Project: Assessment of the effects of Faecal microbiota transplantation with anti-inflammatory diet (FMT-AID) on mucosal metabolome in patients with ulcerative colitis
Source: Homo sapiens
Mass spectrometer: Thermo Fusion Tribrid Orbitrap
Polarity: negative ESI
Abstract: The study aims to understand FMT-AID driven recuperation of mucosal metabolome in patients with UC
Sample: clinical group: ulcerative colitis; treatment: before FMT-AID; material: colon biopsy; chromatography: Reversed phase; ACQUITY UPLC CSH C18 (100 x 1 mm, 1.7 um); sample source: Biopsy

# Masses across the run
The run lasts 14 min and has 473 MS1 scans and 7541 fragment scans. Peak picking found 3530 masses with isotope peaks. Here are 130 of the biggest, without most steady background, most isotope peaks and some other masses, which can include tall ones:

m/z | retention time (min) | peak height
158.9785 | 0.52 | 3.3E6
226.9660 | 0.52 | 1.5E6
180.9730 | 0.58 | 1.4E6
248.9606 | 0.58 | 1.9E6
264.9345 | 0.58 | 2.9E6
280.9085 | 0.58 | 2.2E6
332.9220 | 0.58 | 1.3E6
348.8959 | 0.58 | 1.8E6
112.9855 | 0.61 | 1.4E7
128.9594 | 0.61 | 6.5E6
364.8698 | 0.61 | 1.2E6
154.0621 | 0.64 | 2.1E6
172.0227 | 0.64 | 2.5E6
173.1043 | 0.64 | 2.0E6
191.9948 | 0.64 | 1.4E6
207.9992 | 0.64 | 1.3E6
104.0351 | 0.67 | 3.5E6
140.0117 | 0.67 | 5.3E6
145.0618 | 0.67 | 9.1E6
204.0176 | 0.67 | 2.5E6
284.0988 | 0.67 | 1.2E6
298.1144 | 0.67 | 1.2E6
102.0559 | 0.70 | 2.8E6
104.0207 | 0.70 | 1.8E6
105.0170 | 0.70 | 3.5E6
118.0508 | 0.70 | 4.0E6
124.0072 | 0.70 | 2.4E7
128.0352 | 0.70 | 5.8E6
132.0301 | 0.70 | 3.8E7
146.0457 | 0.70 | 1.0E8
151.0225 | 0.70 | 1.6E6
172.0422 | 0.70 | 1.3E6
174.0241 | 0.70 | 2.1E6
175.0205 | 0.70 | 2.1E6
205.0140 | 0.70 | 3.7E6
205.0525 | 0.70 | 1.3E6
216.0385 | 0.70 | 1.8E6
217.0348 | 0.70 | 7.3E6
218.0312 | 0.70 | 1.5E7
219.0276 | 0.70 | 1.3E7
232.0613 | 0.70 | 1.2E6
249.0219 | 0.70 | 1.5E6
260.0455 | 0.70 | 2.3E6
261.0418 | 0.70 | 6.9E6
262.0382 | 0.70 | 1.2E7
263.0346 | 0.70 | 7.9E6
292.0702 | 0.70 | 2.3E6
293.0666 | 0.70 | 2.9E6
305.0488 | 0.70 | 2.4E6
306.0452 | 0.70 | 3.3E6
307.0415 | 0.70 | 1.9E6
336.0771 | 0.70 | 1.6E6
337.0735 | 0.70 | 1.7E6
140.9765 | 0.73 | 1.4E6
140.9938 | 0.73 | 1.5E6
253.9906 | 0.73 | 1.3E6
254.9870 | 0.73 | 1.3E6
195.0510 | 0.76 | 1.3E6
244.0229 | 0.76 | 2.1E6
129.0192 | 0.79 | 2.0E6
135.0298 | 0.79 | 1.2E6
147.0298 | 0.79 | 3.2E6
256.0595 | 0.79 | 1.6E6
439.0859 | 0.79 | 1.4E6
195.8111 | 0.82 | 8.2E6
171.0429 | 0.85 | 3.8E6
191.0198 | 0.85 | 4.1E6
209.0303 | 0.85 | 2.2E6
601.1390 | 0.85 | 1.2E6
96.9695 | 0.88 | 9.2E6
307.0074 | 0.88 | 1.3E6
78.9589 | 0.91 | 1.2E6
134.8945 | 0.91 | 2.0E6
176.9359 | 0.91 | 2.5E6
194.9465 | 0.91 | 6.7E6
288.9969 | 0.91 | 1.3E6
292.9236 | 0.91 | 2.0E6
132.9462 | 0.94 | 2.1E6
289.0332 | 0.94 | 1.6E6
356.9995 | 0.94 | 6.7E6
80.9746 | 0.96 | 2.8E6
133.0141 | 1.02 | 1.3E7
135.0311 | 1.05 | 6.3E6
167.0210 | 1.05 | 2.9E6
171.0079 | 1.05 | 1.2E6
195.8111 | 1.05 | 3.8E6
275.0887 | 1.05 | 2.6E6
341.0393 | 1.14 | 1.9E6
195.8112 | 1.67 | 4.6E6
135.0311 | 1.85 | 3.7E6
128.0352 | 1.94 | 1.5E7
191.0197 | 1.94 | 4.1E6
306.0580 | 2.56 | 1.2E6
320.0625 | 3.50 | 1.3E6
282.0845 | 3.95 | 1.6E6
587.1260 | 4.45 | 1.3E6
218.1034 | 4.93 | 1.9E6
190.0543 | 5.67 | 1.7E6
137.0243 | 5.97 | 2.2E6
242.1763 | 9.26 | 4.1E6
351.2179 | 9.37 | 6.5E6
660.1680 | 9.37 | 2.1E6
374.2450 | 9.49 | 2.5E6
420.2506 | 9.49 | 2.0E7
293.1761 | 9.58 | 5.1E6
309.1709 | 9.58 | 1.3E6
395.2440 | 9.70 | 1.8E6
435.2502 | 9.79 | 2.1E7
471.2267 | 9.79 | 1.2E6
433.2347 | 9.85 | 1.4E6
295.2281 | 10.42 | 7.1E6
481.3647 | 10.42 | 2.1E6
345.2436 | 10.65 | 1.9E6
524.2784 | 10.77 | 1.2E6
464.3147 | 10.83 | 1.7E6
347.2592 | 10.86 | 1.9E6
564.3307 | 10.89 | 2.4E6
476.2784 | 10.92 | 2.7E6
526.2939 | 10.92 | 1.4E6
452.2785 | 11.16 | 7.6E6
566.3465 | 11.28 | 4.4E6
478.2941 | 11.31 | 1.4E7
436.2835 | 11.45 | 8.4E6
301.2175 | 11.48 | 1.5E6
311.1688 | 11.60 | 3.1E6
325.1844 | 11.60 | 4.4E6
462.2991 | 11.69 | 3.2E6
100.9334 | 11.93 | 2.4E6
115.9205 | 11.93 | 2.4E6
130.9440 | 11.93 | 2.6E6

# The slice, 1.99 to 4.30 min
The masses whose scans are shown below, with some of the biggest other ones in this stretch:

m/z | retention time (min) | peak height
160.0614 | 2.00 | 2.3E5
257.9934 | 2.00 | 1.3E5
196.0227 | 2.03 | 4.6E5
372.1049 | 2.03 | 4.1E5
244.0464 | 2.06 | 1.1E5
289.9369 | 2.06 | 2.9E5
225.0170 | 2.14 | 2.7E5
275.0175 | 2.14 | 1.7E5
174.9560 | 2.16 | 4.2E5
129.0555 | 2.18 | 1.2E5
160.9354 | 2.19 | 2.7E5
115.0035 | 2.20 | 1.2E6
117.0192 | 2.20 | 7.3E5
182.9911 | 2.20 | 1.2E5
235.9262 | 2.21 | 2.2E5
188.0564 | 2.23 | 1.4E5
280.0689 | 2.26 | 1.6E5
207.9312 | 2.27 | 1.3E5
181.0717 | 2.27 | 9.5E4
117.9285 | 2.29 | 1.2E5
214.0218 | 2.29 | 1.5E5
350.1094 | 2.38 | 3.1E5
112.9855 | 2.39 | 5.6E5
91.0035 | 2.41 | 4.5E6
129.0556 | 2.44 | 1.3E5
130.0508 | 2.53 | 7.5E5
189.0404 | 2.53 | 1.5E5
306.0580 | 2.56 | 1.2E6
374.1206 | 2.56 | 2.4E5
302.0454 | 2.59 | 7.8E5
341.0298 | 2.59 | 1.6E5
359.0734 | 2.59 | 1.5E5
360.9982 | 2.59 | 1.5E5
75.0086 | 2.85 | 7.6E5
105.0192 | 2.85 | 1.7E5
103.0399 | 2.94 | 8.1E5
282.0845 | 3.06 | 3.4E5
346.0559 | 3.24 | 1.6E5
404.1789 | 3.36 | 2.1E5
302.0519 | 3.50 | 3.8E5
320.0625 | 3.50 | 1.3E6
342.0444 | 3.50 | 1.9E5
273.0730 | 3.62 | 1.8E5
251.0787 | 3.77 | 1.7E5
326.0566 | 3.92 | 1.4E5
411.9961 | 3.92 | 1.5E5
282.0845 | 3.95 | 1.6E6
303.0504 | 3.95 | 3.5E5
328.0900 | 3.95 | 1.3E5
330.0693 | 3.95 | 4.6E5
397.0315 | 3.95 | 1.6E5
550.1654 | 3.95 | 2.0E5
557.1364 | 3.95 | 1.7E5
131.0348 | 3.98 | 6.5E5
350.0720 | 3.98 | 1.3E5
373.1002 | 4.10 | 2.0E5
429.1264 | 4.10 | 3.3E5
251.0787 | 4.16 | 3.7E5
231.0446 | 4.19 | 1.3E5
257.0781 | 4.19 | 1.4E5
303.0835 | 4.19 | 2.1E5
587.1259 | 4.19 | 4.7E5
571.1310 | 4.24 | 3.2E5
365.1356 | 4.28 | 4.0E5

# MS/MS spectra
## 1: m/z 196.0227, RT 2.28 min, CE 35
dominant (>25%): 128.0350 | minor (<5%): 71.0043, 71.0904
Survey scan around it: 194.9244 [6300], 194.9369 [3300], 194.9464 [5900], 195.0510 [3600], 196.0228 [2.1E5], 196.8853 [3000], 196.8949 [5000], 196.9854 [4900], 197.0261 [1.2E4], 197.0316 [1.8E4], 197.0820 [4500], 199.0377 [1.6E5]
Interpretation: [M-H+HCOONa]- of C5H7NO3, probably Pyroglutamic acid, O=C1CCC(C(=O)O)N1. Likely class: Carboxylic acids and derivatives. Another ion of the same compound would help confirm this.
Annotated peaks:
m/z 128.0350 C5H6NO3- (CHNaO2 lost)

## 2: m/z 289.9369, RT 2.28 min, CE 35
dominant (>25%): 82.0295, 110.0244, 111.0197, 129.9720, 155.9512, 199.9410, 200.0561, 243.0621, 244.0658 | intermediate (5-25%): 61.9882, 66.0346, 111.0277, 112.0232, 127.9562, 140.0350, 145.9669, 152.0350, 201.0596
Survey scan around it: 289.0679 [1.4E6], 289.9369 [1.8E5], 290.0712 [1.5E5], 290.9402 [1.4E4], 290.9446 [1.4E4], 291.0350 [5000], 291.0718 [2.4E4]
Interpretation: Likely inorganic or metal-containing ion. This scan alone may not settle the call.

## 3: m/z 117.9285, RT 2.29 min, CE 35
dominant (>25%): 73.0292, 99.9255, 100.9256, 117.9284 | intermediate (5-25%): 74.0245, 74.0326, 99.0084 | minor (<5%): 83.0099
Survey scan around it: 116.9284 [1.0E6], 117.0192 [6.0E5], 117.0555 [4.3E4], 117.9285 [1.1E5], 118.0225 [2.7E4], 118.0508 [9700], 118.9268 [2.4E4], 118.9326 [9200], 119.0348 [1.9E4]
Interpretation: Likely inorganic or metal-containing ion. This scan alone may not settle the call.

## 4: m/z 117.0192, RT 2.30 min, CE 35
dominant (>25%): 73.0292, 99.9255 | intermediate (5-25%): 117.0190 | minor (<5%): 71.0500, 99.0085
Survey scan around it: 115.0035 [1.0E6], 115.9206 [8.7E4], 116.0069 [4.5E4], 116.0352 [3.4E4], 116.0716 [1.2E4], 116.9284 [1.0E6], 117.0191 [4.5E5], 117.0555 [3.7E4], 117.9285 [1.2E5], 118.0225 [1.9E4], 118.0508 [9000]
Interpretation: Composition C4H5O4-; not identified further. The spectrum may be mixed.

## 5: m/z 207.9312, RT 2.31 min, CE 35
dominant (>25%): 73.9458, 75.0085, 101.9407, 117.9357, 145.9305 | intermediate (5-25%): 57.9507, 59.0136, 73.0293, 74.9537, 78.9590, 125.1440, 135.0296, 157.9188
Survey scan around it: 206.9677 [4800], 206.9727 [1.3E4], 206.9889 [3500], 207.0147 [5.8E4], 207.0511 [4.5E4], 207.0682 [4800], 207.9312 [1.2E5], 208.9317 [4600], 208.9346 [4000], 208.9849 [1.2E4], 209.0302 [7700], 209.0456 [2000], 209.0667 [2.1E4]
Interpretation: Reads as iron adduct ion (FeC3H4O7-).

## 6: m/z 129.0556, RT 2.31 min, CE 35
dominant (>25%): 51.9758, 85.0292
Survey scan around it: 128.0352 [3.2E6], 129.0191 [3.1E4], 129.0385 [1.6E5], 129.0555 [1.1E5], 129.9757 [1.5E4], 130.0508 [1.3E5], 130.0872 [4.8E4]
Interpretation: Composition C6H9O3-; not identified further. This scan alone may not settle the call. The spectrum may be mixed.
Structure candidates for C6H10O3 [M-H]-, most likely first:
2-Oxohexanoic acid, CCCCC(=O)C(=O)O, p=23%
other, p=77%
Annotated peaks:
m/z 85.0292 C4H5O2- (C2H4O lost)

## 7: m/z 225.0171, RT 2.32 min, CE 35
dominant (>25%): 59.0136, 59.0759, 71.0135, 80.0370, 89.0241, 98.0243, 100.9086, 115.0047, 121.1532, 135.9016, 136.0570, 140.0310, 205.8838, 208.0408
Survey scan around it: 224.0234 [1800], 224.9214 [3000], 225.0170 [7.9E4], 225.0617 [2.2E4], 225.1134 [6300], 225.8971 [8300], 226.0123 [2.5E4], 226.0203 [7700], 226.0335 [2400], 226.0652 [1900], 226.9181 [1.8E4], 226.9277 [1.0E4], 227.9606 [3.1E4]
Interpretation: Tentative composition C6H10O7P-. This scan alone may not settle the call. Much of the strong signal is not assigned to this ion.

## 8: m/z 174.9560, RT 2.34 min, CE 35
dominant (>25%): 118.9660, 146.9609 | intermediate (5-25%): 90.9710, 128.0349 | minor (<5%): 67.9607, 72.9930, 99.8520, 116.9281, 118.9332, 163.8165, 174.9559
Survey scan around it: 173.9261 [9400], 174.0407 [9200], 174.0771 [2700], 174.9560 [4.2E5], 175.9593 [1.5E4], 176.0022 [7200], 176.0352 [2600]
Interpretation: Reads as calcium adduct ion (CaC3H3O6-).

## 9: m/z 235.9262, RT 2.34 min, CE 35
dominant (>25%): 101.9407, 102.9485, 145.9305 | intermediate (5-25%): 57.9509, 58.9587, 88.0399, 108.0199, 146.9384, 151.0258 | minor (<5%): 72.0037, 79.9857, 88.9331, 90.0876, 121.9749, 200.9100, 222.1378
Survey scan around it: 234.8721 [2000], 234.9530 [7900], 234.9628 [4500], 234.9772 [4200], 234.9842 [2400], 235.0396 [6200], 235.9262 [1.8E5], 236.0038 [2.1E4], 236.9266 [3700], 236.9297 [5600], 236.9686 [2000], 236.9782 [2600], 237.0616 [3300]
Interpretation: Likely inorganic or metal-containing ion.

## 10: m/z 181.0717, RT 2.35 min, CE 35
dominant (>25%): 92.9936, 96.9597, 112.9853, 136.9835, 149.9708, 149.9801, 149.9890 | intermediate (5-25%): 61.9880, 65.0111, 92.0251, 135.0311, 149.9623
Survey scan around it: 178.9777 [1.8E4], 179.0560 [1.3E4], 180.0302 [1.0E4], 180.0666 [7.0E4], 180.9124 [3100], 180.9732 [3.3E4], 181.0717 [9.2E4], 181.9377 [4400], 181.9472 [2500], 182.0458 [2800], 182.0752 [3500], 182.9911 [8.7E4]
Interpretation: Tentative composition C6H13O6-. This scan alone may not settle the call. Much of the strong signal is not assigned to this ion.

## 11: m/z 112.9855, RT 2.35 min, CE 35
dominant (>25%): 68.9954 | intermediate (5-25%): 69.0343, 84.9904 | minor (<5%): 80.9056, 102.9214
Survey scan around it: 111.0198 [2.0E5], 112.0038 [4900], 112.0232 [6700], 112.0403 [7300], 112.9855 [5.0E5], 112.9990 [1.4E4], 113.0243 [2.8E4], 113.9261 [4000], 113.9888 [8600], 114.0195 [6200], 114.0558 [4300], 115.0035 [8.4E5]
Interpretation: [M-H]- of C2HF3O2, probably Trifluoroacetic acid, O=C(O)C(F)(F)F. Likely class: Carboxylic acids and derivatives.
Structure candidates for C2HF3O2 [M-H]-, most likely first:
Trifluoroacetic acid, O=C(O)C(F)(F)F, p=81%
other, p=19%
Annotated peaks:
m/z 68.9954 CF3- (CO2 lost)
m/z 84.9904 CF3O- (CO lost)

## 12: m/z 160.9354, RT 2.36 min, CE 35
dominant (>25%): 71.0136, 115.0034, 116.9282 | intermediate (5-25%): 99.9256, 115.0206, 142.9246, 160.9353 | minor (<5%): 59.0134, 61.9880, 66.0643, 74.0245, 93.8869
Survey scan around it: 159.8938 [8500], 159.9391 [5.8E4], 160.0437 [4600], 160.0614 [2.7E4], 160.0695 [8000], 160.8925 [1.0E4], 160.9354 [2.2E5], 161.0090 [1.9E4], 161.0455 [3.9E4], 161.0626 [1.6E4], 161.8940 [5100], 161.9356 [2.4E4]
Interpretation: Reads as iron adduct ion (FeCH3N3OS-).

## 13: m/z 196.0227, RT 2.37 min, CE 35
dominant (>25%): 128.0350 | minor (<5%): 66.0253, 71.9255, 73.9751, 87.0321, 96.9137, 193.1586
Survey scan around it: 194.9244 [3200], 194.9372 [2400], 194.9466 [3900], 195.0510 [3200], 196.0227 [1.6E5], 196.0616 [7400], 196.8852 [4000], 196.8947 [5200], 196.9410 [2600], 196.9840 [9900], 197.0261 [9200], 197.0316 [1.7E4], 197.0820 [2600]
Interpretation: Tentative composition C6H7NNaO5-. Another ion of the same compound would help confirm this.
Annotated peaks:
m/z 128.0350 C5H6NO3- (CHNaO2 lost)

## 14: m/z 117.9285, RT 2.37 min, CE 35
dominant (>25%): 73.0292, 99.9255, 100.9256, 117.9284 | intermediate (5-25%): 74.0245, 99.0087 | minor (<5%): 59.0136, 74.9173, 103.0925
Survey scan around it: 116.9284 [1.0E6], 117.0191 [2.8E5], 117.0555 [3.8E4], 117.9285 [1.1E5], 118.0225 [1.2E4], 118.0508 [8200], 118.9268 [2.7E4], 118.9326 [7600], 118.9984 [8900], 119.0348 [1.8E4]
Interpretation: Likely inorganic or metal-containing ion. This scan alone may not settle the call.

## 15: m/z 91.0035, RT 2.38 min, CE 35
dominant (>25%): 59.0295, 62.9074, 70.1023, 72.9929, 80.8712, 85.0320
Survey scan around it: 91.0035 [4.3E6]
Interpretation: Tentative composition C2H3O4-. This scan alone may not settle the call. Much of the strong signal is not assigned to this ion.

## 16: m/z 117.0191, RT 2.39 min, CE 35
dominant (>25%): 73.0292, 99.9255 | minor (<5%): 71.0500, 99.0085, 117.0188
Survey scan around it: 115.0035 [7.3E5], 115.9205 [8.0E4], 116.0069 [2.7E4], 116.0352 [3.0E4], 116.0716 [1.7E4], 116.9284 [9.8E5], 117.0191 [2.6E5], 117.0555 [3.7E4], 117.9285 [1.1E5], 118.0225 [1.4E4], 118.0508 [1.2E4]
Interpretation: Composition C4H5O4-; not identified further. The spectrum may be mixed.

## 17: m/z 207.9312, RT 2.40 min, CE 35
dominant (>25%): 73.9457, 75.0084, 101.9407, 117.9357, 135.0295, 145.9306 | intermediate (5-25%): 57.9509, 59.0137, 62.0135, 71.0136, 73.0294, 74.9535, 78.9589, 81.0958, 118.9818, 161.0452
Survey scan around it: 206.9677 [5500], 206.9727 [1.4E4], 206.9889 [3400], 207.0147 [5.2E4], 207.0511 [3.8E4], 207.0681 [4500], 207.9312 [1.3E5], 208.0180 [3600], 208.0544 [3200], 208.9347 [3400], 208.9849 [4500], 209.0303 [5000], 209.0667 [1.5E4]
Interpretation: Reads as iron adduct ion (FeC3H4O7-).

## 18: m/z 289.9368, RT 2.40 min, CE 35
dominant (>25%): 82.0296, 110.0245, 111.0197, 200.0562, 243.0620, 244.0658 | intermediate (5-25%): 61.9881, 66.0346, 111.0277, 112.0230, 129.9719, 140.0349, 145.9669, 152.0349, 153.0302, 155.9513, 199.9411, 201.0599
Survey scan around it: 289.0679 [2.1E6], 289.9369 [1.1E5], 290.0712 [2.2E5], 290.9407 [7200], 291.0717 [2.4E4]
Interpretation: Likely inorganic or metal-containing ion. This scan alone may not settle the call. The spectrum may be mixed.

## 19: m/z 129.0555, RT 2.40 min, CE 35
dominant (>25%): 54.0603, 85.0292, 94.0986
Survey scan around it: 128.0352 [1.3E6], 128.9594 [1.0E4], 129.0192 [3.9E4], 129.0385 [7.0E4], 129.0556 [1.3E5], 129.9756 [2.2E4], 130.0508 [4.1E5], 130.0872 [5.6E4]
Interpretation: Tentative composition C6H9O3-.

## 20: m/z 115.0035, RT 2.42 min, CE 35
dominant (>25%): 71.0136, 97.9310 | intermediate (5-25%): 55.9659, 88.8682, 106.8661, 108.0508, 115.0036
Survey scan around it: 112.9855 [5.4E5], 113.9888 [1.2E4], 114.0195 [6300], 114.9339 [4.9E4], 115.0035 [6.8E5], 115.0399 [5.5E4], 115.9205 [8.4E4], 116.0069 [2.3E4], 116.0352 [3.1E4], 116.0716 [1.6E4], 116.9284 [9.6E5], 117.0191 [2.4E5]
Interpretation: Tentative composition C4H3O4-.
Structure candidates for C4H4O4 [M-H]-, most likely first:
Fumaric acid, O=C(O)C=CC(=O)O, p=16%
other, p=84%
Annotated peaks:
m/z 71.0136 C3H3O2- (CO2 lost)
m/z 115.0036 C4H3O4- (precursor)

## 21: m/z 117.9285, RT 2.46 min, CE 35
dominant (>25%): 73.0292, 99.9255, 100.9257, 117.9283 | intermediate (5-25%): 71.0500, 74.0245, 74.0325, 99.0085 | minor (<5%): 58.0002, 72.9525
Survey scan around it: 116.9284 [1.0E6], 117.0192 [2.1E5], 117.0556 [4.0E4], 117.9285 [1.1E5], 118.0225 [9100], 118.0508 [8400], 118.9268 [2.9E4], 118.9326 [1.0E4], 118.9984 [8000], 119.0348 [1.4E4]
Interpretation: Likely inorganic or metal-containing ion. This scan alone may not settle the call.

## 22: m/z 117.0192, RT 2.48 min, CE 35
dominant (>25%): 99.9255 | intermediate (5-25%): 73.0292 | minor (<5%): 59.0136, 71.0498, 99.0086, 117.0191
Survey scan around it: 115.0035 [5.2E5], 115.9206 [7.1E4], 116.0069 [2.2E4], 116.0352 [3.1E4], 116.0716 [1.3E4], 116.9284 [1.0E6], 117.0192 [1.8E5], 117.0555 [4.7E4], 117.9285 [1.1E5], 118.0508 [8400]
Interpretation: Composition C4H5O4-; not identified further. The spectrum may be mixed.

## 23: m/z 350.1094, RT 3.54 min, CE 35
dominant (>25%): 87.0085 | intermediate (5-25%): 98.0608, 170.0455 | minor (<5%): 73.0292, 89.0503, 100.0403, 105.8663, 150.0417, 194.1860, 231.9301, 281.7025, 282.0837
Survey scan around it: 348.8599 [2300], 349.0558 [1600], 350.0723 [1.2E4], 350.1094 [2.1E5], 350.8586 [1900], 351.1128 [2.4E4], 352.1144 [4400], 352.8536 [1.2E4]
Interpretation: Likely formula C13H21NO10 ([M-H]-, ion C13H20NO10-).
Structure candidates for C13H21NO10 [M-H]-, most likely first:
N-Acetyl-9-O-acetylneuraminic acid, CC(=O)NC1C(O)CC(O)(C(=O)O)OC1C(O)C(O)COC(C)=O, p=47%
7-O-Acetyl-N-acetylneuraminic acid, CC(=O)NC1C(O)CC(O)(C(=O)O)OC1C(OC(C)=O)C(O)CO, p=10%
CC(=O)NC(C(O)CC(=O)C(=O)O)C(O)C(O)C(O)COC(C)=O, p=5%
CC(=O)NC1C(O)CC(O)(C(=O)O)OC1C(O)C(CO)OC(C)=O, p=4%
CC(=O)NC1C(OC(C)=O)CC(O)(C(=O)O)OC1C(O)C(O)CO, p=3%
other, p=31%
Annotated peaks:
m/z 87.0085 C3H3O3-
m/z 98.0608 C5H8NO-
m/z 170.0455 C7H8NO4- (C6H12O6 lost)

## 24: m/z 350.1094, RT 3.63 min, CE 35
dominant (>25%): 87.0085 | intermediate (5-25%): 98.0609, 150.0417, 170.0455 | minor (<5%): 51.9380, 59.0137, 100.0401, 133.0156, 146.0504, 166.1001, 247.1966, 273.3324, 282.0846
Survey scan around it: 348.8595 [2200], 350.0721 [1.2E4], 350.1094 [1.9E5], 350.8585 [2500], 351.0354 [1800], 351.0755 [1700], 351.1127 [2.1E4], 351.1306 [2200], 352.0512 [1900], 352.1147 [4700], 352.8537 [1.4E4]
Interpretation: Likely formula C13H21NO10 ([M-H]-, ion C13H20NO10-). Likely class: Organooxygen compounds.
Structure candidates for C13H21NO10 [M-H]-, most likely first:
N-Acetyl-9-O-acetylneuraminic acid, CC(=O)NC1C(O)CC(O)(C(=O)O)OC1C(O)C(O)COC(C)=O, p=47%
7-O-Acetyl-N-acetylneuraminic acid, CC(=O)NC1C(O)CC(O)(C(=O)O)OC1C(OC(C)=O)C(O)CO, p=10%
CC(=O)NC(C(O)CC(=O)C(=O)O)C(O)C(O)C(O)COC(C)=O, p=5%
CC(=O)NC1C(O)CC(O)(C(=O)O)OC1C(O)C(CO)OC(C)=O, p=4%
CC(=O)NC1C(OC(C)=O)CC(O)(C(=O)O)OC1C(O)C(O)CO, p=3%
other, p=31%
Annotated peaks:
m/z 87.0085 C3H3O3-
m/z 98.0609 C5H8NO-
m/z 170.0455 C7H8NO4- (C6H12O6 lost)

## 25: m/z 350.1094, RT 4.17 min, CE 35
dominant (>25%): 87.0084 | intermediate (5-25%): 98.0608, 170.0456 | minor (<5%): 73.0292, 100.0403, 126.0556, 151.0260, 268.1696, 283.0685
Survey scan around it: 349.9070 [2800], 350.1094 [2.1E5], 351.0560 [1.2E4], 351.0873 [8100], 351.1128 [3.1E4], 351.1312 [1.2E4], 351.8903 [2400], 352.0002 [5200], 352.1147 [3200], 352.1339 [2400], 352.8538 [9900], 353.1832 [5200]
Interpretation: Likely formula C13H21NO10 ([M-H]-, ion C13H20NO10-). Likely class: Organooxygen compounds.
Structure candidates for C13H21NO10 [M-H]-, most likely first:
N-Acetyl-9-O-acetylneuraminic acid, CC(=O)NC1C(O)CC(O)(C(=O)O)OC1C(O)C(O)COC(C)=O, p=47%
7-O-Acetyl-N-acetylneuraminic acid, CC(=O)NC1C(O)CC(O)(C(=O)O)OC1C(OC(C)=O)C(O)CO, p=10%
CC(=O)NC(C(O)CC(=O)C(=O)O)C(O)C(O)C(O)COC(C)=O, p=5%
CC(=O)NC1C(O)CC(O)(C(=O)O)OC1C(O)C(CO)OC(C)=O, p=4%
CC(=O)NC1C(OC(C)=O)CC(O)(C(=O)O)OC1C(O)C(O)CO, p=3%
other, p=31%
Annotated peaks:
m/z 87.0084 C3H3O3-
m/z 98.0608 C5H8NO-
m/z 170.0456 C7H8NO4- (C6H12O6 lost)

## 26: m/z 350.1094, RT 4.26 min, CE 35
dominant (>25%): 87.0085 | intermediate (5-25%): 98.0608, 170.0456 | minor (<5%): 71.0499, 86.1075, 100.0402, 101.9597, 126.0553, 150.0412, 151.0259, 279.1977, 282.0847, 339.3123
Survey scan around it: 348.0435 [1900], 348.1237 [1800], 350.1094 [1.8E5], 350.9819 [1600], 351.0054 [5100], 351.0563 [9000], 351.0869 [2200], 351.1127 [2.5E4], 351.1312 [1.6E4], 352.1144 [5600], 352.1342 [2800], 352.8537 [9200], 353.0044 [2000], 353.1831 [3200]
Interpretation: Likely formula C13H21NO10 ([M-H]-, ion C13H20NO10-). Likely class: Organooxygen compounds.
Structure candidates for C13H21NO10 [M-H]-, most likely first:
N-Acetyl-9-O-acetylneuraminic acid, CC(=O)NC1C(O)CC(O)(C(=O)O)OC1C(O)C(O)COC(C)=O, p=47%
7-O-Acetyl-N-acetylneuraminic acid, CC(=O)NC1C(O)CC(O)(C(=O)O)OC1C(OC(C)=O)C(O)CO, p=10%
CC(=O)NC(C(O)CC(=O)C(=O)O)C(O)C(O)C(O)COC(C)=O, p=5%
CC(=O)NC1C(O)CC(O)(C(=O)O)OC1C(O)C(CO)OC(C)=O, p=4%
CC(=O)NC1C(OC(C)=O)CC(O)(C(=O)O)OC1C(O)C(O)CO, p=3%
other, p=31%
Annotated peaks:
m/z 87.0085 C3H3O3-
m/z 98.0608 C5H8NO-
m/z 170.0456 C7H8NO4- (C6H12O6 lost)

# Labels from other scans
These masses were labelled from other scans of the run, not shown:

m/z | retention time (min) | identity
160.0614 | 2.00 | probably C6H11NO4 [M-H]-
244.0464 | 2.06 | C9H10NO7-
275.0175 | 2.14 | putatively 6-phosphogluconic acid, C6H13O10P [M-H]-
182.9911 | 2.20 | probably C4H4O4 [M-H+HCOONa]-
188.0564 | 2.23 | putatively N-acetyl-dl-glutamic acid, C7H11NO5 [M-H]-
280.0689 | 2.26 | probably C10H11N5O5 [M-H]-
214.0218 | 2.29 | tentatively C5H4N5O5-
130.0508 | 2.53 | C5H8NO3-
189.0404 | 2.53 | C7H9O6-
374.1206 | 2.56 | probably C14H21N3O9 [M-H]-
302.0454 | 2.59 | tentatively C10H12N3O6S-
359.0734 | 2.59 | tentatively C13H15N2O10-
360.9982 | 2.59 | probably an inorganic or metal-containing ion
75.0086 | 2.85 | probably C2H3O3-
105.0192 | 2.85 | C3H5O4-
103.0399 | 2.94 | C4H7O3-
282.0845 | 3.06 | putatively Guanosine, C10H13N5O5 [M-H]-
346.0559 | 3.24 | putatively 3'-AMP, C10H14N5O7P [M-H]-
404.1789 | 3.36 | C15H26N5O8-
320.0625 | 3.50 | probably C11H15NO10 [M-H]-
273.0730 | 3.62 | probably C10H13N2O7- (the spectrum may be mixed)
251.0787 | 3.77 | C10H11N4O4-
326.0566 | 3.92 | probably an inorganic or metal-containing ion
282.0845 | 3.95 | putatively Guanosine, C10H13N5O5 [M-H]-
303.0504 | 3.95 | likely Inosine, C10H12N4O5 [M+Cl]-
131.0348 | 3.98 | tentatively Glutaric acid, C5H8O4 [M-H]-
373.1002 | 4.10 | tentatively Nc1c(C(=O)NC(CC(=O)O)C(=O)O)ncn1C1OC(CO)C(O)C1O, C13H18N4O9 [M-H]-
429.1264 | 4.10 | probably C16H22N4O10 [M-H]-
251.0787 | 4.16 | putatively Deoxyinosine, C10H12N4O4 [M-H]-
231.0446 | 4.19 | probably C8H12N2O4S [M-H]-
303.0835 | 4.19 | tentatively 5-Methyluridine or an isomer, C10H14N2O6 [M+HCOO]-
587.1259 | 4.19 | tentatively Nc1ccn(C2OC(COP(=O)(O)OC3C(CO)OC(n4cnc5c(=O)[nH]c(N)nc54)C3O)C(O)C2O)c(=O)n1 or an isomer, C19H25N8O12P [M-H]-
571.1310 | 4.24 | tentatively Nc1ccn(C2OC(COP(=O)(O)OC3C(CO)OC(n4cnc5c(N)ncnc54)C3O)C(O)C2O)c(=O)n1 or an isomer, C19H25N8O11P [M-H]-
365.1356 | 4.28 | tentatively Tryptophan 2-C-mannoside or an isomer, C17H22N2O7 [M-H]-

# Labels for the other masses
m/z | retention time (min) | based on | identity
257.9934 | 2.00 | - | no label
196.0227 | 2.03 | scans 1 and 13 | likely Pyroglutamic acid, C5H7NO3 [M-H+HCOONa]-
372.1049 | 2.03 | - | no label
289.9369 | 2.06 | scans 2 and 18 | probably an inorganic or metal-containing ion
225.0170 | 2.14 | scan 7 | tentatively C6H10O7P- (the spectrum may be mixed)
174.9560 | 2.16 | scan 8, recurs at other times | probably a calcium adduct ion (perhaps background, or a peak's tail)
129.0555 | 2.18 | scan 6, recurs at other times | probably C6H9O3- (the spectrum may be mixed) (perhaps background, or a peak's tail)
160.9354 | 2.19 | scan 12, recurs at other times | probably an iron adduct ion (perhaps background, or a peak's tail)
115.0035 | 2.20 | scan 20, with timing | probably [M-H]- of the molecule that gives 182.9911 (C4H4O4)
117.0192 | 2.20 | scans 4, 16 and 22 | probably C4H5O4- (the spectrum may be mixed)
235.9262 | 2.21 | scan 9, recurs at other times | probably an inorganic or metal-containing ion (perhaps background, or a peak's tail)
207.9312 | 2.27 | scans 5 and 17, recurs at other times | probably an iron adduct ion (perhaps background, or a peak's tail)
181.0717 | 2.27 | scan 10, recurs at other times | tentatively C6H13O6- (the spectrum may be mixed) (perhaps background, or a peak's tail)
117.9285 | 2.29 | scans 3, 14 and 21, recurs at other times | probably an inorganic or metal-containing ion (perhaps background, or a peak's tail)
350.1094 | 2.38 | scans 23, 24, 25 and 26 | probably C13H21NO10 [M-H]-
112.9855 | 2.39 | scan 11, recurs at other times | likely Trifluoroacetic acid, C2HF3O2 [M-H]-, usually a lab contaminant (perhaps background, or a peak's tail)
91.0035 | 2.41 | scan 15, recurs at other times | tentatively C2H3O4- (the spectrum may be mixed) (perhaps background, or a peak's tail)
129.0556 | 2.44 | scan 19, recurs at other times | tentatively C6H9O3- (perhaps background, or a peak's tail)
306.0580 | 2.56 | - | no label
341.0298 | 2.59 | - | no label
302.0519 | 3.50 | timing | probably [M-H-H2O]- of the molecule that gives 320.0625 (C11H15NO10)
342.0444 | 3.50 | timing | probably [M+Na-2H]- of the molecule that gives 320.0625 (C11H15NO10)
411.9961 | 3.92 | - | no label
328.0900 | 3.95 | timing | probably [M+HCOO]- of the molecule that gives 282.0845 (putatively Guanosine)
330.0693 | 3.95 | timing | probably [M+NO3]- of the molecule that gives 303.0504 (likely Inosine)
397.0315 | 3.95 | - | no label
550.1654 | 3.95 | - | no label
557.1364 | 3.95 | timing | probably [2M+Na-2H]- of the molecule that gives 303.0504 (likely Inosine)
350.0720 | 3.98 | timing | probably [M-H+HCOONa]- of the molecule that gives 282.0845 (putatively Guanosine)
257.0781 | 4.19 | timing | probably [M-H]- of the molecule that gives 303.0835 (tentatively 5-Methyluridine or an isomer)

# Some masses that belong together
- At 2.20 min, 2 masses probably come from one molecule, C4H4O4: 182.9911 [M-H+HCOONa]- and 115.0035 [M-H]-.
- At 3.50 min, 3 masses probably come from one molecule, C11H15NO10: 320.0625 [M-H]-, 342.0444 [M+Na-2H]- and 302.0519 [M-H-H2O]-.
- At 3.95 min, 3 masses probably come from one molecule, putatively Guanosine (C10H13N5O5): 282.0845 [M-H]-, 328.0900 [M+HCOO]- and 350.0720 [M-H+HCOONa]-.
- At 3.95 min, 3 masses probably come from one molecule, likely Inosine (C10H12N4O5): 303.0504 [M+Cl]-, 330.0693 [M+NO3]- and 557.1364 [2M+Na-2H]-.
- At 4.19 min, 2 masses probably come from one molecule, tentatively 5-Methyluridine or an isomer (C10H14N2O6): 303.0835 [M+HCOO]- and 257.0781 [M-H]-.